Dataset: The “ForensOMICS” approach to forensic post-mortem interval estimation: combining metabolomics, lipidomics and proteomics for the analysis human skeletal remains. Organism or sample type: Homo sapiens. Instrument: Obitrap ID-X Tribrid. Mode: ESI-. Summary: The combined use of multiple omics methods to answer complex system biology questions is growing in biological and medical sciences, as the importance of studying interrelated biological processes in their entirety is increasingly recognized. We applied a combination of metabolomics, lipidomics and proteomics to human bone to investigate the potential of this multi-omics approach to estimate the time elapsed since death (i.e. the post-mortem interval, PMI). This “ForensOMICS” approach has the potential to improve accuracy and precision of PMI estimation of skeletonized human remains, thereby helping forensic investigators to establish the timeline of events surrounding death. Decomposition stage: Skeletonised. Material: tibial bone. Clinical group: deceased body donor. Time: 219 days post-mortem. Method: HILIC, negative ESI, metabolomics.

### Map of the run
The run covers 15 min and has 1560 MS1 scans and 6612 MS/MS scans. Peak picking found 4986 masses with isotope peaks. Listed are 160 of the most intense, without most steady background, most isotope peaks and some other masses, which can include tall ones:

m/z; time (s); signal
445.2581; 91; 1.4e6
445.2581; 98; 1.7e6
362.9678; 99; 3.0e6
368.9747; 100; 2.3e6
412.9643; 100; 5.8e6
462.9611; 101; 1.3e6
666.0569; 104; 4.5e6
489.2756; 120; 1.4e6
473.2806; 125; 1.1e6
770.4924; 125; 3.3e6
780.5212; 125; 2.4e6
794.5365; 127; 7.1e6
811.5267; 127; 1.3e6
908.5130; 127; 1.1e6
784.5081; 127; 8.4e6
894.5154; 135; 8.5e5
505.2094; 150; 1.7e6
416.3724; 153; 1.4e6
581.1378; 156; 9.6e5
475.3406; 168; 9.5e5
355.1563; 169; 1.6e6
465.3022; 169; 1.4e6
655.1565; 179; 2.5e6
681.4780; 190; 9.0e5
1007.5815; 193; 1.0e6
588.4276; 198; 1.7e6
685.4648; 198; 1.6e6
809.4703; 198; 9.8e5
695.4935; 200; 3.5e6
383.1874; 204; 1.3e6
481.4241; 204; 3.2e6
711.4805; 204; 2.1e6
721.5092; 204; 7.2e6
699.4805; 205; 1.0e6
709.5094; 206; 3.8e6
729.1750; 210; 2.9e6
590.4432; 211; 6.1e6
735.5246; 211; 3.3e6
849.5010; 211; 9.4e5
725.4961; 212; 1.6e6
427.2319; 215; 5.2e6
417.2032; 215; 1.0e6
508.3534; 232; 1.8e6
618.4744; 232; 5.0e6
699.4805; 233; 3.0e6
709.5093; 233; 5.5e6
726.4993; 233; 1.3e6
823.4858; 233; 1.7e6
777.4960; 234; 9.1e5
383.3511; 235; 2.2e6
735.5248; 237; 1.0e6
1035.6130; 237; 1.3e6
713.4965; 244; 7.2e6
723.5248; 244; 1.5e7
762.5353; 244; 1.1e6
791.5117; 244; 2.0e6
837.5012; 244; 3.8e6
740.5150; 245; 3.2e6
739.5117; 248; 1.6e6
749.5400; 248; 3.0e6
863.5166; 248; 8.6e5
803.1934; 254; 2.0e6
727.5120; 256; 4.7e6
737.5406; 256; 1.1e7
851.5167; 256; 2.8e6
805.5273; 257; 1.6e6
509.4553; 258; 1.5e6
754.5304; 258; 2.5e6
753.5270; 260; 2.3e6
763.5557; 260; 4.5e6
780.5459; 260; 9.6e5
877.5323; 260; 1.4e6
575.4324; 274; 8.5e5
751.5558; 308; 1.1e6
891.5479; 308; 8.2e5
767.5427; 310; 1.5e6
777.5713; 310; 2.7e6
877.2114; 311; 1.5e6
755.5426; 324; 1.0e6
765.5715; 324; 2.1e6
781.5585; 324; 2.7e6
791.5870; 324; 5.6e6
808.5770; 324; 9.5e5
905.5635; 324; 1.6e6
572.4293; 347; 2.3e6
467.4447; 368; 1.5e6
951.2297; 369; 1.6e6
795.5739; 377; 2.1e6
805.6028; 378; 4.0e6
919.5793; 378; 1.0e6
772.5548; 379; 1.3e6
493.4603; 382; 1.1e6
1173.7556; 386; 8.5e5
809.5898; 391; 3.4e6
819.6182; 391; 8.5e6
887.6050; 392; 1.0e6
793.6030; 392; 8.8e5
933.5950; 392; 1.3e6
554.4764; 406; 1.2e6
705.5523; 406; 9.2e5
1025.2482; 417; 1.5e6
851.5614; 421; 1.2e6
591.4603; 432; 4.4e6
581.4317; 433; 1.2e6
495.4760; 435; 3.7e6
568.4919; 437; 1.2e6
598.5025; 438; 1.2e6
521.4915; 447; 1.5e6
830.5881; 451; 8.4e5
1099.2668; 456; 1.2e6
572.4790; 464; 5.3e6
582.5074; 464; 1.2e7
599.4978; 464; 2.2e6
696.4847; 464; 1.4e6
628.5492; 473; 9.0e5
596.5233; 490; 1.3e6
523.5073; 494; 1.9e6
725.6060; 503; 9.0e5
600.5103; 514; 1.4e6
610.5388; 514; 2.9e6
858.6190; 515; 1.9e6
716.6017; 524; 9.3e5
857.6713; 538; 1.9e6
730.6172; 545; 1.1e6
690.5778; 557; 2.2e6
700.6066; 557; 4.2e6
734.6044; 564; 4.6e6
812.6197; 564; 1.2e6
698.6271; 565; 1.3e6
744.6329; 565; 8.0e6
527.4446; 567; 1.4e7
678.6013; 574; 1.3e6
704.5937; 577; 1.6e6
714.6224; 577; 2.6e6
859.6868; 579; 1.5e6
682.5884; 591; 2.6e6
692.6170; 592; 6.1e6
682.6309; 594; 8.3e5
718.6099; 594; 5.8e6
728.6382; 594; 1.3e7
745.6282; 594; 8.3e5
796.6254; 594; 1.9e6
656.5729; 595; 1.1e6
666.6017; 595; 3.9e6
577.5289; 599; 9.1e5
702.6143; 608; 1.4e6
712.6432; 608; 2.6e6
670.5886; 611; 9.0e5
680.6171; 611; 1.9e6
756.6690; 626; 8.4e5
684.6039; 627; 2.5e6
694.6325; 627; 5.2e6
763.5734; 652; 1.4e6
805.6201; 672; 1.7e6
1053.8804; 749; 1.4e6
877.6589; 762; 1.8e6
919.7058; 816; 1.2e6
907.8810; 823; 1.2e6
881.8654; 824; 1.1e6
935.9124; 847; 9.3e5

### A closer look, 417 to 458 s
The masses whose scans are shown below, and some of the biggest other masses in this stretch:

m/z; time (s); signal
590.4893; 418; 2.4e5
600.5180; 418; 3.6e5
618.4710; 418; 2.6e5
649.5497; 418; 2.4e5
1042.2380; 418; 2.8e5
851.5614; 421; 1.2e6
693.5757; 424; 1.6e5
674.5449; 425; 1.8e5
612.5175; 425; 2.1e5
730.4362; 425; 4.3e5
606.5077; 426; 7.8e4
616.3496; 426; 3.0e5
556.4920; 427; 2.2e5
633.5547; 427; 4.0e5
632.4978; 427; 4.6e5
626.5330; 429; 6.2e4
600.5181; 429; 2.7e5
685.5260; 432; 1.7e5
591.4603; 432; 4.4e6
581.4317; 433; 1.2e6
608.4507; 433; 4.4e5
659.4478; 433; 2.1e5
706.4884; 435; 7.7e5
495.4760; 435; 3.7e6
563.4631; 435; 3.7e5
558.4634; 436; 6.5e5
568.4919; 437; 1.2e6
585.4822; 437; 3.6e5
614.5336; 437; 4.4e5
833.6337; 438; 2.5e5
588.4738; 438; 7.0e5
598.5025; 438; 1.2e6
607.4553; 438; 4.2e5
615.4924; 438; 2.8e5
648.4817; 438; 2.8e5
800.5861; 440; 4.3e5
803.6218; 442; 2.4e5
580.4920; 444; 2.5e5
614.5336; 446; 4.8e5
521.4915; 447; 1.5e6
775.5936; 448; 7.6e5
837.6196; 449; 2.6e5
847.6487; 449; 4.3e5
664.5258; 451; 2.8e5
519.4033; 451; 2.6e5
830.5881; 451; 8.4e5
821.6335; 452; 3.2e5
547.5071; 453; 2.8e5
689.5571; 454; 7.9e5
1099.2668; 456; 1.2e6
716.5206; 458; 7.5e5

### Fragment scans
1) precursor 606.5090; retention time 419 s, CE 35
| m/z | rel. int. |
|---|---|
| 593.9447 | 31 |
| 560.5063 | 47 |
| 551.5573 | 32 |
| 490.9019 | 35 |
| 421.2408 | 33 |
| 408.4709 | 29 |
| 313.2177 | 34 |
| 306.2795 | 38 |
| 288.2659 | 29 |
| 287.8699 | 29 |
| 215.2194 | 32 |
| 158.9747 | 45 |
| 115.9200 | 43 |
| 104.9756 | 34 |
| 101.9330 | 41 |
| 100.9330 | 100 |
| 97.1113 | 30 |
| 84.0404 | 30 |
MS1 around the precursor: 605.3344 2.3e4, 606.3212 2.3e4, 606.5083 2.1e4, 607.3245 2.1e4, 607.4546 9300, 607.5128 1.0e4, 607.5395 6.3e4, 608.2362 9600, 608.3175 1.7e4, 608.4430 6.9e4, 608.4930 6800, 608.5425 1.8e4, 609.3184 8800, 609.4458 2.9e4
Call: Best ion formula, uncertain: C37H68NO5-. Much of the strong signal is not assigned to this ion. The spectrum may be mixed.

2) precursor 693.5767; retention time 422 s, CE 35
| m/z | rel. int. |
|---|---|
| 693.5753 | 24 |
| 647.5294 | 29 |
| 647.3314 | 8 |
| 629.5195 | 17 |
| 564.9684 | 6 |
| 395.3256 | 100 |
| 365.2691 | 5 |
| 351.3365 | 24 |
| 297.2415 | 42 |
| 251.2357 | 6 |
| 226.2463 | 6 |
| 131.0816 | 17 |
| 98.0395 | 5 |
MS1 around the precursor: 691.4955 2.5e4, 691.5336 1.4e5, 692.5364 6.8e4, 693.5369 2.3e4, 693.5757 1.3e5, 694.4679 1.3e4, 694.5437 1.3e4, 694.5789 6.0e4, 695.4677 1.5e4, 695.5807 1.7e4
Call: Mass differences fit C2H6O to 647.5294. Formula candidates: C41H77N2O6- 0.24. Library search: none.

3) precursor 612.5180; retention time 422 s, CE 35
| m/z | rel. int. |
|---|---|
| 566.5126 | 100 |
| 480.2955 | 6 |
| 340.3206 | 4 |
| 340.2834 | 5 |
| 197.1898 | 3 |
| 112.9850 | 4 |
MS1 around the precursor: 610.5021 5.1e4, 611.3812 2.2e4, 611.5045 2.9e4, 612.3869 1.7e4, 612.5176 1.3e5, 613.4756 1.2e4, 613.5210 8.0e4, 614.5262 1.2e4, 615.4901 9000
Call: Ion formula C36H70NO6-; adduct and structure open. Confidence 0.99.
Peaks: m/z 340.2834 C20H38NO3-; m/z 566.5126 C35H68NO4- (CH2O2 lost)

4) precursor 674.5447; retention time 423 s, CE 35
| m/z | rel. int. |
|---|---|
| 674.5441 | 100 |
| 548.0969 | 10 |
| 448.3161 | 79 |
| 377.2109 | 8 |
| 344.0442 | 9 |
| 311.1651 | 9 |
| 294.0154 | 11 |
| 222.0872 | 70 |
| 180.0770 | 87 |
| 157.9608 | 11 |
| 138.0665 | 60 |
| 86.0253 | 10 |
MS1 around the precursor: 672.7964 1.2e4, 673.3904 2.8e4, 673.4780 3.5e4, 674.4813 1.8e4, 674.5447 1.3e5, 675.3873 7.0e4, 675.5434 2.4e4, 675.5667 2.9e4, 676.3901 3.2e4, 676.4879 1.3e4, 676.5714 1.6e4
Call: Formula candidates: C38H77NO6P- 0.56. If C38H77NO6P-: peaks explained: 448.3161 C23H47NO5P-, 377.2109 C18H34O6P-, 222.0872 C8H17NO4P-, 86.0253 C3H4NO2-. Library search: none.

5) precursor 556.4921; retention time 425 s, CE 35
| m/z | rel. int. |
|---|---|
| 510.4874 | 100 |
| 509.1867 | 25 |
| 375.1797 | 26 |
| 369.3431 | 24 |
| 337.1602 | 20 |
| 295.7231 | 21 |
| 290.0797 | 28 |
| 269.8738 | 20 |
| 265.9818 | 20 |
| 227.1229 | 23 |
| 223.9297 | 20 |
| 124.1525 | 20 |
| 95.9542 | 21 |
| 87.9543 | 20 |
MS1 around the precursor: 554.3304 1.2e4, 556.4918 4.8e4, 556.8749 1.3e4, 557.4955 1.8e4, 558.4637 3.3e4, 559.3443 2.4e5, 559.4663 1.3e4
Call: Best ion formula, uncertain: C33H66NO5-. Much of the strong signal is not assigned to this ion.

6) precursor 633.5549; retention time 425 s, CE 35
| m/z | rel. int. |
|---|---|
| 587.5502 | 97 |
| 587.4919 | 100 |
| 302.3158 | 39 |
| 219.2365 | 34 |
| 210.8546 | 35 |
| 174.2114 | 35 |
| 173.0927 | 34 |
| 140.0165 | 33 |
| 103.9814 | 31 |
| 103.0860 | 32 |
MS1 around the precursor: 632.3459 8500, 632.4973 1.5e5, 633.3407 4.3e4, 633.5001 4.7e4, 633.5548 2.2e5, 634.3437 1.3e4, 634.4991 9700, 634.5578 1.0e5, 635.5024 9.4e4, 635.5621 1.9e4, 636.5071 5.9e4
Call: Best ion formula, uncertain: C39H73N2O4-. Confidence 0.61.
Peaks: m/z 103.0860 C4H11N2O-; m/z 173.0927 C7H13N2O3-; m/z 587.5502 C38H71N2O2- (CH2O2 lost)

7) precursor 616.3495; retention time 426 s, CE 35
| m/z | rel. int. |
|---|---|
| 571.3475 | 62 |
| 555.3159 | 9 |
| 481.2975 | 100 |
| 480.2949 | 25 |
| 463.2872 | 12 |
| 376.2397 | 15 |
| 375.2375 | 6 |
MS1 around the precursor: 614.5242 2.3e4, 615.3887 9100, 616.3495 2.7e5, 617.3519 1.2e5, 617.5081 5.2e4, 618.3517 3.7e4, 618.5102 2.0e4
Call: Formula candidates: C34H50NO9- 0.17. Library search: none.

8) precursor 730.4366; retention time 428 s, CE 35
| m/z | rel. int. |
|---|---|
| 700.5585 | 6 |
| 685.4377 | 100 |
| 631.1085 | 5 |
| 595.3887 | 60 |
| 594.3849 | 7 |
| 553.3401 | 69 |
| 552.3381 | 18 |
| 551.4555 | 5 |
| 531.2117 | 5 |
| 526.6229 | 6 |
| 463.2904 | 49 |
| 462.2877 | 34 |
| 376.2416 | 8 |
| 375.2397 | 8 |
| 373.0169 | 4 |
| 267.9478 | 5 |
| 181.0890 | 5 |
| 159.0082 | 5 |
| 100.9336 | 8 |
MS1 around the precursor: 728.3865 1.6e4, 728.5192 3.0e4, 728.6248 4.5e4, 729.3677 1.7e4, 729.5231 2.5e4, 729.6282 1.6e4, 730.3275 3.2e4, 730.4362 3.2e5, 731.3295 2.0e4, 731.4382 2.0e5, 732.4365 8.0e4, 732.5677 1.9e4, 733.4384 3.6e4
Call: Formula candidates: C37H64NO13- 0.48. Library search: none.

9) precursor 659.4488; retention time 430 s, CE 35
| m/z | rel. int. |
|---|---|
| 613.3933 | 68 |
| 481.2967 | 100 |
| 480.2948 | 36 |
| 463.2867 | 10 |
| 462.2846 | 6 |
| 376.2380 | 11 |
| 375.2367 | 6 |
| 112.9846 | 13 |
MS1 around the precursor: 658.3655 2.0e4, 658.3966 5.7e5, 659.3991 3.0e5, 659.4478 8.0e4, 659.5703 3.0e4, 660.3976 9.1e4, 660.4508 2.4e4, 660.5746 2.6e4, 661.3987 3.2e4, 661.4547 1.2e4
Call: Ion formula C37H64NaO8-; adduct and structure open. This ion alone may not settle the call. Much of the strong signal is not assigned to this ion. The spectrum may be mixed.

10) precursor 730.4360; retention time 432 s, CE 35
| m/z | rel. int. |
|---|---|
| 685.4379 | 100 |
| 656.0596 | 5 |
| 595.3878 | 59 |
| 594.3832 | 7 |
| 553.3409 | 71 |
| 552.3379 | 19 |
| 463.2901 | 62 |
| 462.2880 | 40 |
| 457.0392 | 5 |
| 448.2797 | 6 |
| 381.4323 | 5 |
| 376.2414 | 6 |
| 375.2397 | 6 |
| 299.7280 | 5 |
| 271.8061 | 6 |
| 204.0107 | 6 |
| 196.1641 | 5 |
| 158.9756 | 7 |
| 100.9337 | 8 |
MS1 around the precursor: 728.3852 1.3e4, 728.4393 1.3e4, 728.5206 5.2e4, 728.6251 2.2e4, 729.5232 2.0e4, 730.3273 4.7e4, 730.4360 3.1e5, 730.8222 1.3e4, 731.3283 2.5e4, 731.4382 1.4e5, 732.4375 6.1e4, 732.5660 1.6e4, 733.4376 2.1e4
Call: Formula candidates: C37H64NO13- 0.41. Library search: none.

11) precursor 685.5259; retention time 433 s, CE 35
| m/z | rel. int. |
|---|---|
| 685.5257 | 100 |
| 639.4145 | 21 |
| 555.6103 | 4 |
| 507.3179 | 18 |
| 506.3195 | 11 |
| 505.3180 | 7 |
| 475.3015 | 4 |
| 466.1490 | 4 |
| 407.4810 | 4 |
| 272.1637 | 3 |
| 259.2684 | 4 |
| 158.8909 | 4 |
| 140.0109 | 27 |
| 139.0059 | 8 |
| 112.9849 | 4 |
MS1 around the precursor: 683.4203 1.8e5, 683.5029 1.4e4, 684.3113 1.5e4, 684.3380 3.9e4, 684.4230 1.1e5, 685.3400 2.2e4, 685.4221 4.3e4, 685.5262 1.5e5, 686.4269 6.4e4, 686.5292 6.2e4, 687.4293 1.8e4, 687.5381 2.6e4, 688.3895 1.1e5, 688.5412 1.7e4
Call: Probably PE-Cer 36:2;O2, C38H75N2O6P, as [M-H]-.

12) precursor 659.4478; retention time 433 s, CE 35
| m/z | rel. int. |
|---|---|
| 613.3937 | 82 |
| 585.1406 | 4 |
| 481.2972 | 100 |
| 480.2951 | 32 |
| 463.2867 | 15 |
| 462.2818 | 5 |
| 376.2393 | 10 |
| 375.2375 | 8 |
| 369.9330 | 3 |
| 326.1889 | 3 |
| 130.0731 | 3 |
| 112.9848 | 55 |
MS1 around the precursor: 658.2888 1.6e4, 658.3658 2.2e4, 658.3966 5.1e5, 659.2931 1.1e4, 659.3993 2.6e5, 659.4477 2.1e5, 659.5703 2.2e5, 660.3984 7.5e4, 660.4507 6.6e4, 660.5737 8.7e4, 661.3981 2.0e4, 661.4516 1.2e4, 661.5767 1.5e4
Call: Ion formula C37H64NaO8-; adduct and structure open. This ion alone may not settle the call. Much of the strong signal is not assigned to this ion. The spectrum may be mixed.

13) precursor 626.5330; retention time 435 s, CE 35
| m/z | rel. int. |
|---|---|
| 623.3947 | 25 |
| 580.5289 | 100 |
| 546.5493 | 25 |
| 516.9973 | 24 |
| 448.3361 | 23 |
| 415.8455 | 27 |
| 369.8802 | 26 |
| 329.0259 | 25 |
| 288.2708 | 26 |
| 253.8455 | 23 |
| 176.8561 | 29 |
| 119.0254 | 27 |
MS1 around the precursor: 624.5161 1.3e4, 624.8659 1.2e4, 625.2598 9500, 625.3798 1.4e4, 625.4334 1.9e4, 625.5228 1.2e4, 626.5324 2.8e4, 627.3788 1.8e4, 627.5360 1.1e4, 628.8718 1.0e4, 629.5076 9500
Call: Best ion formula, uncertain: C37H72NO6-. Much of the strong signal is not assigned to this ion.

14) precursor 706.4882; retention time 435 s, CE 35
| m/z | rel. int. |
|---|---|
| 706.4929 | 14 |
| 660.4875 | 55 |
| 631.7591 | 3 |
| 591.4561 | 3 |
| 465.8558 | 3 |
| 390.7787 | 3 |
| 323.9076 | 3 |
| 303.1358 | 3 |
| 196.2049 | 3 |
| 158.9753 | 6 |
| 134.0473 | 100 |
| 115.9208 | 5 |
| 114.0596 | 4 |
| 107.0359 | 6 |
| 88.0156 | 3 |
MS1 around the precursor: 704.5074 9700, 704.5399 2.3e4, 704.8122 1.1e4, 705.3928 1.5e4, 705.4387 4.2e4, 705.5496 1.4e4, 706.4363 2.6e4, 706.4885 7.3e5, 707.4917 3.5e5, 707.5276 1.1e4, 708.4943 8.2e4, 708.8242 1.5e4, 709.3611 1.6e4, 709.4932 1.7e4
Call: Best ion formula, uncertain: C41H64N5O5-. Confidence 0.71.
Ranked candidates for C40H63N5O3 [M+HCOO]-: adenosylhopane, CC(CCC1OC(n2cnc3c(N)ncnc32)C(O)C1O)C1CCC2(C)C1CCC1(C)C2CCC2C3(C)CCCC(C)(C)C3CCC21C: 0.32; CC(CCC1OC(n2cnc3c(N)ncnc32)C(O)C1O)C1CC2CCC3(C)C(CCC4C5(C)CCCC(C)(C)C5CCC43C)C2(C)C1: 0.03; other: 0.65
Peaks: m/z 134.0473 C5H4N5-; m/z 660.4875 C40H62N5O3- (CH2O2 lost); m/z 706.4929 C41H64N5O5- (precursor)

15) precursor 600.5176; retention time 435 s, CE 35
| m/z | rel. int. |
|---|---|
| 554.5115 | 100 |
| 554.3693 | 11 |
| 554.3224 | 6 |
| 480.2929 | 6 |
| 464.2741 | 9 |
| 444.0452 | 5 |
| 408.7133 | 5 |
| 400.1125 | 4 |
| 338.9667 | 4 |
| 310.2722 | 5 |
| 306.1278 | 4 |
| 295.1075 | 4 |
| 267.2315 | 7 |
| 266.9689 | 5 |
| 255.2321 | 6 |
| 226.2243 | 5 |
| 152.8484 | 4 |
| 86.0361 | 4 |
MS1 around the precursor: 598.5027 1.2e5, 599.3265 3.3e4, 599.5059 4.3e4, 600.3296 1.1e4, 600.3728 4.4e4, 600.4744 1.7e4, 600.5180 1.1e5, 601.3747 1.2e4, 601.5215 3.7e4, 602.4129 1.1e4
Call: Ion formula C35H70NO6-; adduct and structure open. Confidence 0.98. Likely class: Sphingolipids. A better scan would help confirm this.
Peaks: m/z 255.2321 C16H31O2-; m/z 267.2315 C17H31O2-; m/z 310.2722 C19H36NO2-; m/z 554.5115 C34H68NO4- (CH2O2 lost)

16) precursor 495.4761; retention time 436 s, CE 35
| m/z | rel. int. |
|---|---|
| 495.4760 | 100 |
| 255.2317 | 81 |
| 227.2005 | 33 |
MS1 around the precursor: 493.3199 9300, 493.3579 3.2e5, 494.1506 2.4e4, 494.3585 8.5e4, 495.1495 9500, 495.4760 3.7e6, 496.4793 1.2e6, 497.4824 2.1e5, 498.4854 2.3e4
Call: Likely formula C32H64O3 ([M-H]-, ion C32H63O3-). Confidence 0.92. Likely class: Fatty Acyls.
Ranked candidates for C32H64O3 [M-H]-: 12-hydroxyoctadecyl tetradecanoate, CCCCCCCCCCCCCC(=O)OCCCCCCCCCCCC(O)CCCCCC: 0.06; 7-hydroxyoctadecyl tetradecanoate, CCCCCCCCCCCCCC(=O)OCCCCCCC(O)CCCCCCCCCCC: 0.04; other: 0.90
Peaks: m/z 227.2005 C14H27O2-; m/z 255.2317 C16H31O2-; m/z 495.4760 C32H63O3- (precursor)

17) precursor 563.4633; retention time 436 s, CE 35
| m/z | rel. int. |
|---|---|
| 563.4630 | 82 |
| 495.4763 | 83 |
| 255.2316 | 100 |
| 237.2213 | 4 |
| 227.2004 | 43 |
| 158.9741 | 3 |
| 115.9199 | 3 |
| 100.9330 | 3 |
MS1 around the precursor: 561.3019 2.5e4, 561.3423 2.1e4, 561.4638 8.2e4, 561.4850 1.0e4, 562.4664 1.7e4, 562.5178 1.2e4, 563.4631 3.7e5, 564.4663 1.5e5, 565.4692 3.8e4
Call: Elutes with scan 16, and together they fit one molecule, C32H64O3, as [M-H]- there and [M-H+HCOONa]- here. The ion is then C33H64NaO5-.
Peaks: m/z 227.2004 C14H27O2-; m/z 255.2316 C16H31O2-; m/z 495.4763 C32H63O3- (CHNaO2 lost); m/z 563.4630 C33H64NaO5- (precursor)

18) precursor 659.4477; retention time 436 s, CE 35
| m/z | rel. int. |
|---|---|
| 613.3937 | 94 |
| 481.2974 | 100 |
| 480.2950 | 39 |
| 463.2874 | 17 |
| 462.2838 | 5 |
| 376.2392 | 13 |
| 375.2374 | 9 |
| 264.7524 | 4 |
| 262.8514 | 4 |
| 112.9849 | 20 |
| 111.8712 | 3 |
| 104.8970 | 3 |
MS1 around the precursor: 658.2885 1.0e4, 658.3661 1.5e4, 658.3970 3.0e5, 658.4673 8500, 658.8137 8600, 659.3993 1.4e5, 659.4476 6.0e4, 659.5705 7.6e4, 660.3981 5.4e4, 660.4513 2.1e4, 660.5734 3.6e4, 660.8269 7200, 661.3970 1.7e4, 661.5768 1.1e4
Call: Ion formula C37H64NaO8-; adduct and structure open. This ion alone may not settle the call. Much of the strong signal is not assigned to this ion. The spectrum may be mixed.

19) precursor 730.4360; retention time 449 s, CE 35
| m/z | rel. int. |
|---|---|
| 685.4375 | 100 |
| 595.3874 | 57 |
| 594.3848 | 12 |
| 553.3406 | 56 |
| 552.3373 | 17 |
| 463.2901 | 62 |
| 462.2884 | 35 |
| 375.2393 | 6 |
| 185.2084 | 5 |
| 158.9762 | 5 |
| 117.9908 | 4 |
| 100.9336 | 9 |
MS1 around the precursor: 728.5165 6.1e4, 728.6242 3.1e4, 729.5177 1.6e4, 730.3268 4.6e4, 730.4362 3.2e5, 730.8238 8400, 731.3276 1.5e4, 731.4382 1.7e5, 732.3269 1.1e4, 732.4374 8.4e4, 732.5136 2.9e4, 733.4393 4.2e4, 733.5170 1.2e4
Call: Formula candidates: C37H64NO13- 0.22. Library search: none.

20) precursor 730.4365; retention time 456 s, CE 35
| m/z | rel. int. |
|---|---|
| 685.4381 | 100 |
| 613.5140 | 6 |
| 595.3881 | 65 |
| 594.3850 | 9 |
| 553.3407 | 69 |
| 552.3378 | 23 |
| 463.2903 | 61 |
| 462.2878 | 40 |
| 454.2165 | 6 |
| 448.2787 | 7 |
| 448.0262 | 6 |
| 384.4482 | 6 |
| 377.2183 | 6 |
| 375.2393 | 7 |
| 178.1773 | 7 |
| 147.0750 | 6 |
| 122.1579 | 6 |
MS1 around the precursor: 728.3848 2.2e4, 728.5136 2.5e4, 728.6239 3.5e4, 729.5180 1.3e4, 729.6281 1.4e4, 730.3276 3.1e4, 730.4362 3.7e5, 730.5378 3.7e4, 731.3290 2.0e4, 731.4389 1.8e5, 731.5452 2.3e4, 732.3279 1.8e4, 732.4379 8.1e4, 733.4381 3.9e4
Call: Formula candidates: C37H64NO13- 0.50. If C37H64NO13-: peaks explained: 595.3881 C33H55O9-, 594.3850 C29H56NO11-, 553.3407 C30H49O9-, 552.3378 C26H50NO11-, 463.2903 C23H43O9-, 462.2878 C26H40NO6-, 377.2183 C18H33O8-, 375.2393 C19H35O7-. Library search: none.

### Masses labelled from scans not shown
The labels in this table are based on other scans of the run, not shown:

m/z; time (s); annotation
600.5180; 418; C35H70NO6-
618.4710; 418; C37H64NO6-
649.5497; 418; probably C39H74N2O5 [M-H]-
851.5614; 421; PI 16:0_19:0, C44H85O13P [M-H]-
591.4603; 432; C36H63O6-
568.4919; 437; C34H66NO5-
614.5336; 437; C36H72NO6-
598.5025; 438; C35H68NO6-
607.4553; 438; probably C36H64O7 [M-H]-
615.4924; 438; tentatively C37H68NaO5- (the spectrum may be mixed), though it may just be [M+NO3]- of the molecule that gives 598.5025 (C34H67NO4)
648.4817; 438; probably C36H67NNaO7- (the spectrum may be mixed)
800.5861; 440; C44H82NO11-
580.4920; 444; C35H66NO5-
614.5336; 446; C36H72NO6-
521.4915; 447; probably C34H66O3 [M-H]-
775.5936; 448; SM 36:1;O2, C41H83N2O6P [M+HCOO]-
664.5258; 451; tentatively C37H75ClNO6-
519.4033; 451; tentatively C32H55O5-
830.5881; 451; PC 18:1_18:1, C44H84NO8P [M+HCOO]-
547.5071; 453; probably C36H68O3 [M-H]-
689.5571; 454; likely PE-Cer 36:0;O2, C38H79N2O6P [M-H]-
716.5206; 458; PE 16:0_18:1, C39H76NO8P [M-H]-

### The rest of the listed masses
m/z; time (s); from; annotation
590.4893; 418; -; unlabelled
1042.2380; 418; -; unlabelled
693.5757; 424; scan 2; unlabelled
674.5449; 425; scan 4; unlabelled
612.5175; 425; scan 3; C36H70NO6-
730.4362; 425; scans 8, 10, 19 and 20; unlabelled
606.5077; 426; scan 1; tentatively C37H68NO5- (the spectrum may be mixed)
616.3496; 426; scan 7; unlabelled
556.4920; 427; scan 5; tentatively C33H66NO5- (the spectrum may be mixed)
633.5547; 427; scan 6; tentatively C39H73N2O4-
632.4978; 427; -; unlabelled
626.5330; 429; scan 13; tentatively C37H72NO6- (the spectrum may be mixed)
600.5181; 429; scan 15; probably C35H70NO6-
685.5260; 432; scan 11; likely PE-Cer 36:2;O2, C38H75N2O6P [M-H]-
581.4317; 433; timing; probably [M+Cl]- of the molecule that gives 591.4603 (C35H62O4)
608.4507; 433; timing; probably [M+NO3]- of the molecule that gives 591.4603 (C35H62O4)
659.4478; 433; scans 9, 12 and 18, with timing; probably [M+HCOO+HCOONa]- of the molecule that gives 591.4603 (C35H62O4)
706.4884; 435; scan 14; tentatively C41H64N5O5-
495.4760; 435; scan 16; probably C32H64O3 [M-H]-
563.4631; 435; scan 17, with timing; probably [M-H+HCOONa]- of the molecule that gives 495.4760 (C32H64O3)
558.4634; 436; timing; probably [M+Cl]- of the molecule that gives 568.4919 (C33H65NO3)
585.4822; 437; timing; probably [M+NO3]- of the molecule that gives 568.4919 (C33H65NO3)
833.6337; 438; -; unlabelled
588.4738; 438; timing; probably [M+Cl]- of the molecule that gives 598.5025 (C34H67NO4)
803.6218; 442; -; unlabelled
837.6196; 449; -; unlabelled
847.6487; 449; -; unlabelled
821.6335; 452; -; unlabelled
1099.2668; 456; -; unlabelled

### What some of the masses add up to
- At 432 s, 4 masses probably come from one molecule, C35H62O4: 591.4603 [M+HCOO]-, 581.4317 [M+Cl]-, 608.4507 [M+NO3]- and 659.4478 [M+HCOO+HCOONa]-.
- At 435 s, 2 masses probably come from one molecule, C32H64O3: 495.4760 [M-H]- and 563.4631 [M-H+HCOONa]-.
- At 437 s, 3 masses probably come from one molecule, C33H65NO3: 568.4919 [M+HCOO]-, 558.4634 [M+Cl]- and 585.4822 [M+NO3]-.
- At 438 s, 2 masses probably come from one molecule, C34H67NO4: 598.5025 [M+HCOO]- and 588.4738 [M+Cl]-.